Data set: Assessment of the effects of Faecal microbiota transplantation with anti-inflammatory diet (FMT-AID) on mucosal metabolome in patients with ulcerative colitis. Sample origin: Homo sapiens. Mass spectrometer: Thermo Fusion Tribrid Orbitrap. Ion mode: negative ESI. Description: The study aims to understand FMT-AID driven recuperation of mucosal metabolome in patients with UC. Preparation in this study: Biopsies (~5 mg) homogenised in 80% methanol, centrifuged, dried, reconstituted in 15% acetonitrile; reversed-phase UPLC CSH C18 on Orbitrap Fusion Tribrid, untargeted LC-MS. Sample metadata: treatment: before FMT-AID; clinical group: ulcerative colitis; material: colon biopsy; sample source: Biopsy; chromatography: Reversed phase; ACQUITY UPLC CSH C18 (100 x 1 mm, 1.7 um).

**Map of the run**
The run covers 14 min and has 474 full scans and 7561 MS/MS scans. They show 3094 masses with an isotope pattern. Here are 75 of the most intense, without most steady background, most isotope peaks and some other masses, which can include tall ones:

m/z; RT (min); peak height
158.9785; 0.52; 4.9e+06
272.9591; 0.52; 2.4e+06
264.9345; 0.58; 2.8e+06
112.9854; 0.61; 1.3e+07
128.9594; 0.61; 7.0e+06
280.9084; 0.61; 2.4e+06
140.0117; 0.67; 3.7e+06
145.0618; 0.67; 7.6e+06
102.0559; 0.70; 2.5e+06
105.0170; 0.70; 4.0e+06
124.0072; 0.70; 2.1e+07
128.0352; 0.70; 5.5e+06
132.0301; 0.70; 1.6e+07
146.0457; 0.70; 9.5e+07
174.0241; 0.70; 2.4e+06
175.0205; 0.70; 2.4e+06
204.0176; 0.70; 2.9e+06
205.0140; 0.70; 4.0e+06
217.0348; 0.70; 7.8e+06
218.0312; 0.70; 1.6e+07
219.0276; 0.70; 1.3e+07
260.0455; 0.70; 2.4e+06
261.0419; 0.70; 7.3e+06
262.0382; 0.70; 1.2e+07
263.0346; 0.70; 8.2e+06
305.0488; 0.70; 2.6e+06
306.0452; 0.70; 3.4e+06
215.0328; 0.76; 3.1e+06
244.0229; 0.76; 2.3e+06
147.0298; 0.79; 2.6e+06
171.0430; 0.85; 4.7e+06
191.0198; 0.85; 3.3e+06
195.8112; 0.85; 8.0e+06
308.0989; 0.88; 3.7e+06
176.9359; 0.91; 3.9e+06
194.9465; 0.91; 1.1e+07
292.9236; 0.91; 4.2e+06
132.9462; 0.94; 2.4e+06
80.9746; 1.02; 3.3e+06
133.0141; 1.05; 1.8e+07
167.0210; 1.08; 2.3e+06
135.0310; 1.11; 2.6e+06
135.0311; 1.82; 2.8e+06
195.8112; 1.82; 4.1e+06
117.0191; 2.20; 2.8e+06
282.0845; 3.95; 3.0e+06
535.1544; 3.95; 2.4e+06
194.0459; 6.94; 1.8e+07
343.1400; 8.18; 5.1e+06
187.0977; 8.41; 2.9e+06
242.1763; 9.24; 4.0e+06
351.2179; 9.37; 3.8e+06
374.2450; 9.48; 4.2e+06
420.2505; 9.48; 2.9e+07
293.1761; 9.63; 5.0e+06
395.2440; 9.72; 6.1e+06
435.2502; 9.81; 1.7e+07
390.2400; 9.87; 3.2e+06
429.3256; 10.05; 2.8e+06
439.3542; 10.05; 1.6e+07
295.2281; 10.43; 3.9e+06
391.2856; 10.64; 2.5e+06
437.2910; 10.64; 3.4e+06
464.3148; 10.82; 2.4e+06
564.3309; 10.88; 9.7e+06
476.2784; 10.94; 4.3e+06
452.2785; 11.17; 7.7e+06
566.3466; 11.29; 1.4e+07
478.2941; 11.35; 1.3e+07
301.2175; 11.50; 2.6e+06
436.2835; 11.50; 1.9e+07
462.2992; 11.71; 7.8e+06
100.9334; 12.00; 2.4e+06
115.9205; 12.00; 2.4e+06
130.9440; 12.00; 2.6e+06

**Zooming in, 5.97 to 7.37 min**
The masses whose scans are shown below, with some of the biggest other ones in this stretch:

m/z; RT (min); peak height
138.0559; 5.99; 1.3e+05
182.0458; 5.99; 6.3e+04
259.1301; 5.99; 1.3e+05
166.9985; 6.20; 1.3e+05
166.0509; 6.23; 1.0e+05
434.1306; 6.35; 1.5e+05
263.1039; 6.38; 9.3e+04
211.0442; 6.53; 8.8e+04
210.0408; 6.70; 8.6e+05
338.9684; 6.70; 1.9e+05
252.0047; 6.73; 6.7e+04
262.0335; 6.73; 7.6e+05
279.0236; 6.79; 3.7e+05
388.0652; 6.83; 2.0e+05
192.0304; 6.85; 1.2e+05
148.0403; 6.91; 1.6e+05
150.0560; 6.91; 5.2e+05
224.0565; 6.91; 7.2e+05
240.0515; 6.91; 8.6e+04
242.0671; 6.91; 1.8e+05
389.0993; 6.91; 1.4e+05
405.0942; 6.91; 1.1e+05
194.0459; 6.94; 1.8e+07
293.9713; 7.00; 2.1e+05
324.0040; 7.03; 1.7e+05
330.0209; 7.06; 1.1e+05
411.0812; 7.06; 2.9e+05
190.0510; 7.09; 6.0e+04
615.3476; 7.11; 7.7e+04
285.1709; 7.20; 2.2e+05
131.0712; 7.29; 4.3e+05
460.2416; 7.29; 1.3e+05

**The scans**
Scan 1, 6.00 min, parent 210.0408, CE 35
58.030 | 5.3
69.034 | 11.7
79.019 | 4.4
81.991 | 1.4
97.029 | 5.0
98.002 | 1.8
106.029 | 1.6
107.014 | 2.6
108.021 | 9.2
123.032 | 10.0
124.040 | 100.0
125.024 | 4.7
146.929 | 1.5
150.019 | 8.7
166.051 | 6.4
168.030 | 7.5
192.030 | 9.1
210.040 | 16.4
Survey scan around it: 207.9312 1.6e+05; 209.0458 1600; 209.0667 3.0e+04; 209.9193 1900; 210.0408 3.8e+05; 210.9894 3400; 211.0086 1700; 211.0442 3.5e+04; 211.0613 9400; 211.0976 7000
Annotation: C9H8NO5-; most likely C9H9NO5 as [M-H]-. No structure assigned.
Peaks:
58.030: C2H4NO-
69.034: C4H5O-
79.019: C5H3O-
97.029: C5H5O2-
124.040: C6H6NO2- (C3H2O3 lost)
125.024: C6H5O3- (C3H3NO2 lost)
150.019: C7H4NO3- (C2H4O2 lost)
166.051: C8H8NO3- (CO2 lost)
168.030: C7H6NO4- (C2H2O lost)
192.030: C9H6NO4- (H2O lost)
210.040: precursor
Structure candidates for C9H9NO5 [M-H]-, most likely first:
8% CC(=O)Nc1cc(O)c(C(=O)O)cc1O (in silico)
6% 2-acetamido-3,6-dihydroxybenzoic acid, CC(=O)Nc1c(O)ccc(O)c1C(=O)O
3% 3-acetamido-2,6-dihydroxybenzoic acid, CC(=O)Nc1ccc(O)c(C(=O)O)c1O
3% CC(=O)Nc1cc(C(=O)O)c(O)cc1O (in silico)
80% not listed

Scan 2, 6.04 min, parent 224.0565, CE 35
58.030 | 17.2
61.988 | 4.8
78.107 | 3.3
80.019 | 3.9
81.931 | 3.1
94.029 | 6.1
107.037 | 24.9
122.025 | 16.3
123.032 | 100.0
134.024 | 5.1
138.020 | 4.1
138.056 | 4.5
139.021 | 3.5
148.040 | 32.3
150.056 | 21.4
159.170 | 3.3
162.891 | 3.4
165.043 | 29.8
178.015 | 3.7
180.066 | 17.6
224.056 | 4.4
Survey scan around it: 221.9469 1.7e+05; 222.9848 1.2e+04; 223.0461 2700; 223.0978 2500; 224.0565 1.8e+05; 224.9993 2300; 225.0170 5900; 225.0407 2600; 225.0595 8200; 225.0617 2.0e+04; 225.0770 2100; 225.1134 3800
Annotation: C10H10NO5-; most likely C10H11NO5 as [M-H]-. No structure assigned. Likely class: Benzene and substituted derivatives.
Peaks:
58.030: C2H4NO-
94.029: C5H4NO-
107.037: C6H5NO-•
122.025: C6H4NO2-
123.032: C6H5NO2-•
134.024: C7H4NO2- (C3H6O3 lost)
138.020: C6H4NO3- (C4H6O2 lost)
138.056: C7H8NO2- (C3H2O3 lost)
148.040: C8H6NO2- (C2H4O3 lost)
150.056: C8H8NO2- (C2H2O3 lost)
165.043: C8H7NO3-•
180.066: C9H10NO3- (CO2 lost)
224.056: precursor
Structure candidates for C10H11NO5 [M-H]-, most likely first:
14% 3-acetamido-4-hydroxy-5-methoxybenzoic acid, COc1cc(C(=O)O)cc(NC(C)=O)c1O
7% COc1c(O)cc(C(=O)O)cc1NC(C)=O (in silico)
3% COc1cc(O)c(C(=O)O)cc1NC(C)=O (in silico)
76% not listed

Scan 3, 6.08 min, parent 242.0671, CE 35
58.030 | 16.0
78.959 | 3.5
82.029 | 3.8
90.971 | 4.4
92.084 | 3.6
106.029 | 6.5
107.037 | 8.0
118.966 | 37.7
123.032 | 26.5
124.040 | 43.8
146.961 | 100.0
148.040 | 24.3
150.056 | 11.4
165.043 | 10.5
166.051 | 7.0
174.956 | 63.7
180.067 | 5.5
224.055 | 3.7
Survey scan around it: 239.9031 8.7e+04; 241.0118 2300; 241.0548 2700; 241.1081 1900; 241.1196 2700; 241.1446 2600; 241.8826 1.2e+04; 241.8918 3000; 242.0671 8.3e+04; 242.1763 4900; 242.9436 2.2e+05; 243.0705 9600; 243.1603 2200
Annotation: Composition C10H12NO6-; not identified further. Much of the strong signal is not assigned to this ion.

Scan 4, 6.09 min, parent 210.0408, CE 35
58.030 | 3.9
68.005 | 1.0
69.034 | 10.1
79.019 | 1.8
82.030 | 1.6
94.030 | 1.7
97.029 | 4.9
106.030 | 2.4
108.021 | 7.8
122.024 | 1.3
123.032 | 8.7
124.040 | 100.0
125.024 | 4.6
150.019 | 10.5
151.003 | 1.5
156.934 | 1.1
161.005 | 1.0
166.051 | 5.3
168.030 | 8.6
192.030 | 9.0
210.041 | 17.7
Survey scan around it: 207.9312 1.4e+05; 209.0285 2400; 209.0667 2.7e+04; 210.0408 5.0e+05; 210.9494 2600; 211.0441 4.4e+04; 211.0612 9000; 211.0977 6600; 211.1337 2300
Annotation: Composition C9H8NO5-; not identified further.
Peaks:
69.034: C4H5O-
97.029: C5H5O2-
124.040: C6H6NO2- (C3H2O3 lost)
125.024: C6H5O3- (C3H3NO2 lost)
150.019: C7H4NO3- (C2H4O2 lost)
166.051: C8H8NO3- (CO2 lost)
168.030: C7H6NO4- (C2H2O lost)
192.030: C9H6NO4- (H2O lost)
210.041: precursor

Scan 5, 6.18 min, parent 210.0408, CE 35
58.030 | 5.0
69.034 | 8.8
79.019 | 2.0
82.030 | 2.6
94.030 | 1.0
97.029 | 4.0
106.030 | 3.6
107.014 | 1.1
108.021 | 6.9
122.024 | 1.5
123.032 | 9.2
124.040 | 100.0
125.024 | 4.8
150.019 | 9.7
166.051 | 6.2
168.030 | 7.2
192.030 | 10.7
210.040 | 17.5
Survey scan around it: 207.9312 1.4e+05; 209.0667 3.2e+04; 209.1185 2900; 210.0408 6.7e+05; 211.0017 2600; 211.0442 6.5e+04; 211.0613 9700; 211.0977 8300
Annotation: C9H8NO5-; most likely C9H9NO5 as [M-H]-. No structure assigned.
Peaks:
58.030: C2H4NO-
69.034: C4H5O-
97.029: C5H5O2-
124.040: C6H6NO2- (C3H2O3 lost)
125.024: C6H5O3- (C3H3NO2 lost)
150.019: C7H4NO3- (C2H4O2 lost)
166.051: C8H8NO3- (CO2 lost)
168.030: C7H6NO4- (C2H2O lost)
192.030: C9H6NO4- (H2O lost)
210.040: precursor
Structure candidates for C9H9NO5 [M-H]-, most likely first:
8% CC(=O)Nc1cc(O)c(C(=O)O)cc1O (in silico)
6% 2-acetamido-3,6-dihydroxybenzoic acid, CC(=O)Nc1c(O)ccc(O)c1C(=O)O
3% 3-acetamido-2,6-dihydroxybenzoic acid, CC(=O)Nc1ccc(O)c(C(=O)O)c1O
3% CC(=O)Nc1cc(C(=O)O)c(O)cc1O (in silico)
80% not listed

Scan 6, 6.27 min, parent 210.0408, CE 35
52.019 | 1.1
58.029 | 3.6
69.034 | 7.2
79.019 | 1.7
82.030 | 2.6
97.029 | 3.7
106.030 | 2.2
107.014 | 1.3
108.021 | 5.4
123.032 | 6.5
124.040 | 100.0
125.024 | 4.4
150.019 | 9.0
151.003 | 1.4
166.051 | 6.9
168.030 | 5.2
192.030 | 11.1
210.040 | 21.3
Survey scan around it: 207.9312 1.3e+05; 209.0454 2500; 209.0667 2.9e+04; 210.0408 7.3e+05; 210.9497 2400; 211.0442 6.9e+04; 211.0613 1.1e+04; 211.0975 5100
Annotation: C9H8NO5-; most likely C9H9NO5 as [M-H]-. No structure assigned.
Peaks:
69.034: C4H5O-
124.040: C6H6NO2- (C3H2O3 lost)
125.024: C6H5O3- (C3H3NO2 lost)
150.019: C7H4NO3- (C2H4O2 lost)
166.051: C8H8NO3- (CO2 lost)
168.030: C7H6NO4- (C2H2O lost)
192.030: C9H6NO4- (H2O lost)
210.040: precursor
Structure candidates for C9H9NO5 [M-H]-, most likely first:
8% CC(=O)Nc1cc(O)c(C(=O)O)cc1O (in silico)
6% 2-acetamido-3,6-dihydroxybenzoic acid, CC(=O)Nc1c(O)ccc(O)c1C(=O)O
3% 3-acetamido-2,6-dihydroxybenzoic acid, CC(=O)Nc1ccc(O)c(C(=O)O)c1O
3% CC(=O)Nc1cc(C(=O)O)c(O)cc1O (in silico)
80% not listed

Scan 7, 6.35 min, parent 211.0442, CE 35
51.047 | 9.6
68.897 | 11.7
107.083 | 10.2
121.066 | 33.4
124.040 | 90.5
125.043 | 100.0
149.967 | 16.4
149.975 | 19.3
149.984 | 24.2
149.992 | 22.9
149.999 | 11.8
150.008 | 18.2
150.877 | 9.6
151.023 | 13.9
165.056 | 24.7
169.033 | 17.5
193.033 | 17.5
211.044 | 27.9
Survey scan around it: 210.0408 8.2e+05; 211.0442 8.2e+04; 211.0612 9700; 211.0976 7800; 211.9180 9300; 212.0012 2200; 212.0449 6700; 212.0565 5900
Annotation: Composition C9H8NO5-; not identified further. The selected precursor is its M+1 isotope peak.

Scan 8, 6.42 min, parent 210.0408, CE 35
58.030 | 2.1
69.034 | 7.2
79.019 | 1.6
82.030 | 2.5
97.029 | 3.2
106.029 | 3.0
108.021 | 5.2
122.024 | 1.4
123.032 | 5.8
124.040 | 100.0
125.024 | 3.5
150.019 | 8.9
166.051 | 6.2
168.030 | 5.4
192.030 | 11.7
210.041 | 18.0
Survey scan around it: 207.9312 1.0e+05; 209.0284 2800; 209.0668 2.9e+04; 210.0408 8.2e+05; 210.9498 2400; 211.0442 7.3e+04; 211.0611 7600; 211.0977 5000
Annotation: C9H8NO5-; most likely C9H9NO5 as [M-H]-. No structure assigned.
Peaks:
69.034: C4H5O-
124.040: C6H6NO2- (C3H2O3 lost)
150.019: C7H4NO3- (C2H4O2 lost)
166.051: C8H8NO3- (CO2 lost)
168.030: C7H6NO4- (C2H2O lost)
192.030: C9H6NO4- (H2O lost)
210.041: precursor
Structure candidates for C9H9NO5 [M-H]-, most likely first:
8% CC(=O)Nc1cc(O)c(C(=O)O)cc1O (in silico)
6% 2-acetamido-3,6-dihydroxybenzoic acid, CC(=O)Nc1c(O)ccc(O)c1C(=O)O
3% 3-acetamido-2,6-dihydroxybenzoic acid, CC(=O)Nc1ccc(O)c(C(=O)O)c1O
3% CC(=O)Nc1cc(C(=O)O)c(O)cc1O (in silico)
80% not listed

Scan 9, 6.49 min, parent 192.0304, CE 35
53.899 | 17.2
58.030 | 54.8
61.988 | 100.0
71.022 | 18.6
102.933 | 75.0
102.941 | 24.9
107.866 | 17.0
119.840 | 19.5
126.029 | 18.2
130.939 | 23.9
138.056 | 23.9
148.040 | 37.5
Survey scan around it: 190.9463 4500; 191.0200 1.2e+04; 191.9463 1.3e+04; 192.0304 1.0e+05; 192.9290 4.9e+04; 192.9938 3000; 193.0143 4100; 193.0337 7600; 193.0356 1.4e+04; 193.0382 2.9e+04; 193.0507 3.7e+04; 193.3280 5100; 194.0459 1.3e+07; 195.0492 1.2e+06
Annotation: Composition C9H6NO4-; not identified further. This scan alone may not settle the call. Much of the strong signal is not assigned to this ion.

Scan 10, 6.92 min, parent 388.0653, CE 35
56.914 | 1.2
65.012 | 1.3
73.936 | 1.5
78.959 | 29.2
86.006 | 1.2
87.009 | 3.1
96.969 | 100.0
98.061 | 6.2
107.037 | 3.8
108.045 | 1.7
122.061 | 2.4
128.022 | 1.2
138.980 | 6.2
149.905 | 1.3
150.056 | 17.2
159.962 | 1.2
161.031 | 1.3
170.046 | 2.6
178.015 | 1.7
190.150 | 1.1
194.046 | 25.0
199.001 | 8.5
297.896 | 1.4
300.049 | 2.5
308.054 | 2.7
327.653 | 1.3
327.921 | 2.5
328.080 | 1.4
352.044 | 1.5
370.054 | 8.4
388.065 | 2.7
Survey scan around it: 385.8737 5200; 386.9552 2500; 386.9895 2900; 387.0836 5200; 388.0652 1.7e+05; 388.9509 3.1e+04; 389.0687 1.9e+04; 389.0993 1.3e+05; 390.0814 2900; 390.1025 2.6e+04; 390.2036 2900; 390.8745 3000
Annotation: Composition C11H19NO12P-; not identified further.
Peaks:
78.959: O3P-
96.969: H2O4P-
98.061: C5H8NO-
138.980: C2H4O5P-
150.056: C8H8NO2-
194.046: C9H8NO4-
199.001: C4H8O7P-
370.054: C11H17NO11P- (H2O lost)
388.065: precursor

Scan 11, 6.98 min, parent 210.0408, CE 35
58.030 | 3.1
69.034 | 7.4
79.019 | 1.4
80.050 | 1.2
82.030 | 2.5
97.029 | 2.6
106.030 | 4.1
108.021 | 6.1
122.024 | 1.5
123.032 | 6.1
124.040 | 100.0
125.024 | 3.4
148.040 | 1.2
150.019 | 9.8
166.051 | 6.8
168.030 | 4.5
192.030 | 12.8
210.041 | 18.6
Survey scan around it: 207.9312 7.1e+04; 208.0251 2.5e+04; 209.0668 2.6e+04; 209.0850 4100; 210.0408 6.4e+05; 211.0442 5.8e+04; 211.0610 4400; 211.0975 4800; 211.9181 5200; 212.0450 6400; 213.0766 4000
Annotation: C9H8NO5-; most likely C9H9NO5 as [M-H]-. No structure assigned.
Peaks:
69.034: C4H5O-
106.030: C6H4NO-
124.040: C6H6NO2- (C3H2O3 lost)
150.019: C7H4NO3- (C2H4O2 lost)
166.051: C8H8NO3- (CO2 lost)
168.030: C7H6NO4- (C2H2O lost)
192.030: C9H6NO4- (H2O lost)
210.041: precursor
Structure candidates for C9H9NO5 [M-H]-, most likely first:
8% CC(=O)Nc1cc(O)c(C(=O)O)cc1O (in silico)
6% 2-acetamido-3,6-dihydroxybenzoic acid, CC(=O)Nc1c(O)ccc(O)c1C(=O)O
3% 3-acetamido-2,6-dihydroxybenzoic acid, CC(=O)Nc1ccc(O)c(C(=O)O)c1O
3% CC(=O)Nc1cc(C(=O)O)c(O)cc1O (in silico)
80% not listed

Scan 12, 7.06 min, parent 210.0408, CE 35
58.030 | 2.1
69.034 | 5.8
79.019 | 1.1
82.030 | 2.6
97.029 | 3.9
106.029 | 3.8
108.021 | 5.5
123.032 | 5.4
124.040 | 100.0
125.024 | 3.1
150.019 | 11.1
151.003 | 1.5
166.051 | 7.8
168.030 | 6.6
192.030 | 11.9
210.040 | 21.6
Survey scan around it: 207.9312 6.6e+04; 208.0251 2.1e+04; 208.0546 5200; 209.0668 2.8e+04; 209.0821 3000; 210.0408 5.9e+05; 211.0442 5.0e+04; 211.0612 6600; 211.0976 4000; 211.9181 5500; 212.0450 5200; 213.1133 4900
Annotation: Composition C9H8NO5-; not identified further.
Peaks:
69.034: C4H5O-
124.040: C6H6NO2- (C3H2O3 lost)
150.019: C7H4NO3- (C2H4O2 lost)
166.051: C8H8NO3- (CO2 lost)
168.030: C7H6NO4- (C2H2O lost)
192.030: C9H6NO4- (H2O lost)
210.040: precursor

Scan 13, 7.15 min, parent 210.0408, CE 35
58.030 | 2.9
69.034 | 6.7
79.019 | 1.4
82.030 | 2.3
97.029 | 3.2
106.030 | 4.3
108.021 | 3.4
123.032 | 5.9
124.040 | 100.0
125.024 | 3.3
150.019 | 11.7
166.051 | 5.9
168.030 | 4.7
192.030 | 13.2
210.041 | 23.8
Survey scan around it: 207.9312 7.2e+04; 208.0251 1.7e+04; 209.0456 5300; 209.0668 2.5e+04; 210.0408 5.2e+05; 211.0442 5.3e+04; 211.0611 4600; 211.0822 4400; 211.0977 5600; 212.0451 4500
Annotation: Composition C9H8NO5-; not identified further.
Peaks:
69.034: C4H5O-
106.030: C6H4NO-
124.040: C6H6NO2- (C3H2O3 lost)
150.019: C7H4NO3- (C2H4O2 lost)
166.051: C8H8NO3- (CO2 lost)
168.030: C7H6NO4- (C2H2O lost)
192.030: C9H6NO4- (H2O lost)
210.041: precursor

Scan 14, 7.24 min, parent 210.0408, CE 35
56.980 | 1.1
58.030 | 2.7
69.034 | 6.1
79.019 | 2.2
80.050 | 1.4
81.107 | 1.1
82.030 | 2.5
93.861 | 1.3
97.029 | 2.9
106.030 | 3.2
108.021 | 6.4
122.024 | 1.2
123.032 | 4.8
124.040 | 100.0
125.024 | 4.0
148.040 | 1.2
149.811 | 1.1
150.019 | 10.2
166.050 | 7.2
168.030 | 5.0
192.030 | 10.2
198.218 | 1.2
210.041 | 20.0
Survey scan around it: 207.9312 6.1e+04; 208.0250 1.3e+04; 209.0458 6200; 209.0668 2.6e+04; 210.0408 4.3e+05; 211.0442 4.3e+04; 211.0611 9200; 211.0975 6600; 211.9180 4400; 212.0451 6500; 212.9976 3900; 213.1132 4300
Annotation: Composition C9H8NO5-; not identified further.
Peaks:
69.034: C4H5O-
124.040: C6H6NO2- (C3H2O3 lost)
150.019: C7H4NO3- (C2H4O2 lost)
166.050: C8H8NO3- (CO2 lost)
168.030: C7H6NO4- (C2H2O lost)
192.030: C9H6NO4- (H2O lost)
210.041: precursor

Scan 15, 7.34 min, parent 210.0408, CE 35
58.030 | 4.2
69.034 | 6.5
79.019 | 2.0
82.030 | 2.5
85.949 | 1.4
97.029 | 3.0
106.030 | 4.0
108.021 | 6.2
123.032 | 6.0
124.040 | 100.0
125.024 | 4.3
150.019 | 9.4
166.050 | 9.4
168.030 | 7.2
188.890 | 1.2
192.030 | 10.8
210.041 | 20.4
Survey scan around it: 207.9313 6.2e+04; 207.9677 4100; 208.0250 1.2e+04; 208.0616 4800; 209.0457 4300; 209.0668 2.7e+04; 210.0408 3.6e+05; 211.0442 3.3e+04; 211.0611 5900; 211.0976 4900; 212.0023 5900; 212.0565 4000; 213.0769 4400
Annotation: C9H8NO5-; most likely C9H9NO5 as [M-H]-. No structure assigned.
Peaks:
58.030: C2H4NO-
69.034: C4H5O-
106.030: C6H4NO-
124.040: C6H6NO2- (C3H2O3 lost)
125.024: C6H5O3- (C3H3NO2 lost)
150.019: C7H4NO3- (C2H4O2 lost)
166.050: C8H8NO3- (CO2 lost)
168.030: C7H6NO4- (C2H2O lost)
192.030: C9H6NO4- (H2O lost)
210.041: precursor
Structure candidates for C9H9NO5 [M-H]-, most likely first:
8% CC(=O)Nc1cc(O)c(C(=O)O)cc1O (in silico)
6% 2-acetamido-3,6-dihydroxybenzoic acid, CC(=O)Nc1c(O)ccc(O)c1C(=O)O
3% 3-acetamido-2,6-dihydroxybenzoic acid, CC(=O)Nc1ccc(O)c(C(=O)O)c1O
3% CC(=O)Nc1cc(C(=O)O)c(O)cc1O (in silico)
80% not listed

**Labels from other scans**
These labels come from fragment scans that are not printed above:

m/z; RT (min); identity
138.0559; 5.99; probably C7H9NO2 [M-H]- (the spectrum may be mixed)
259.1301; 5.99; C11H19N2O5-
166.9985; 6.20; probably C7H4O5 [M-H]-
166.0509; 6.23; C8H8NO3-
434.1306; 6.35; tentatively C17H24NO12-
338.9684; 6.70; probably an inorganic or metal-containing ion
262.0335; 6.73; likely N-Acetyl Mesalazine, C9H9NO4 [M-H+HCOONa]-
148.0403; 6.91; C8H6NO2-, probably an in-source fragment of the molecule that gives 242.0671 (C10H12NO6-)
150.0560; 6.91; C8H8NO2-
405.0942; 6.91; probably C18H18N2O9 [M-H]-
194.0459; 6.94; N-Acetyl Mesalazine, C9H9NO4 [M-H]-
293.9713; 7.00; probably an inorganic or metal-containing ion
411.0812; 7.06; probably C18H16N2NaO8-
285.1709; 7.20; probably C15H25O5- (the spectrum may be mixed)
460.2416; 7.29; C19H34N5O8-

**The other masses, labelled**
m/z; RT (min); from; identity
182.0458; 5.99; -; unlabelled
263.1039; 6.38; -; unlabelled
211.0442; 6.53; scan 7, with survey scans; probably an isotope peak of 210.0408
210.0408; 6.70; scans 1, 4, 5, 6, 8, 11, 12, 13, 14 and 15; probably C9H9NO5 [M-H]-
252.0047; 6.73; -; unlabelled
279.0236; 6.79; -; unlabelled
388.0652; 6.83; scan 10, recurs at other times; C11H19NO12P- (perhaps background, or a peak's tail)
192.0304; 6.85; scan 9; probably C9H6NO4- (the spectrum may be mixed)
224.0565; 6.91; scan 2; probably C10H11NO5 [M-H]-
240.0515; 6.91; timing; probably [M+HCOO]- of the molecule that gives 194.0459 (N-Acetyl Mesalazine)
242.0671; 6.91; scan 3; probably C10H12NO6- (the spectrum may be mixed)
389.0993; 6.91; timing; probably [2M-H]- of the molecule that gives 194.0459 (N-Acetyl Mesalazine)
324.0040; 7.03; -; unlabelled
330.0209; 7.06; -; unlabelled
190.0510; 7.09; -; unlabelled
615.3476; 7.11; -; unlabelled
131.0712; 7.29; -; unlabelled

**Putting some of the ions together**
- At 6.94 min, 3 masses probably come from one molecule, N-Acetyl Mesalazine (C9H9NO4): 194.0459 [M-H]-, 240.0515 [M+HCOO]- and 389.0993 [2M-H]-.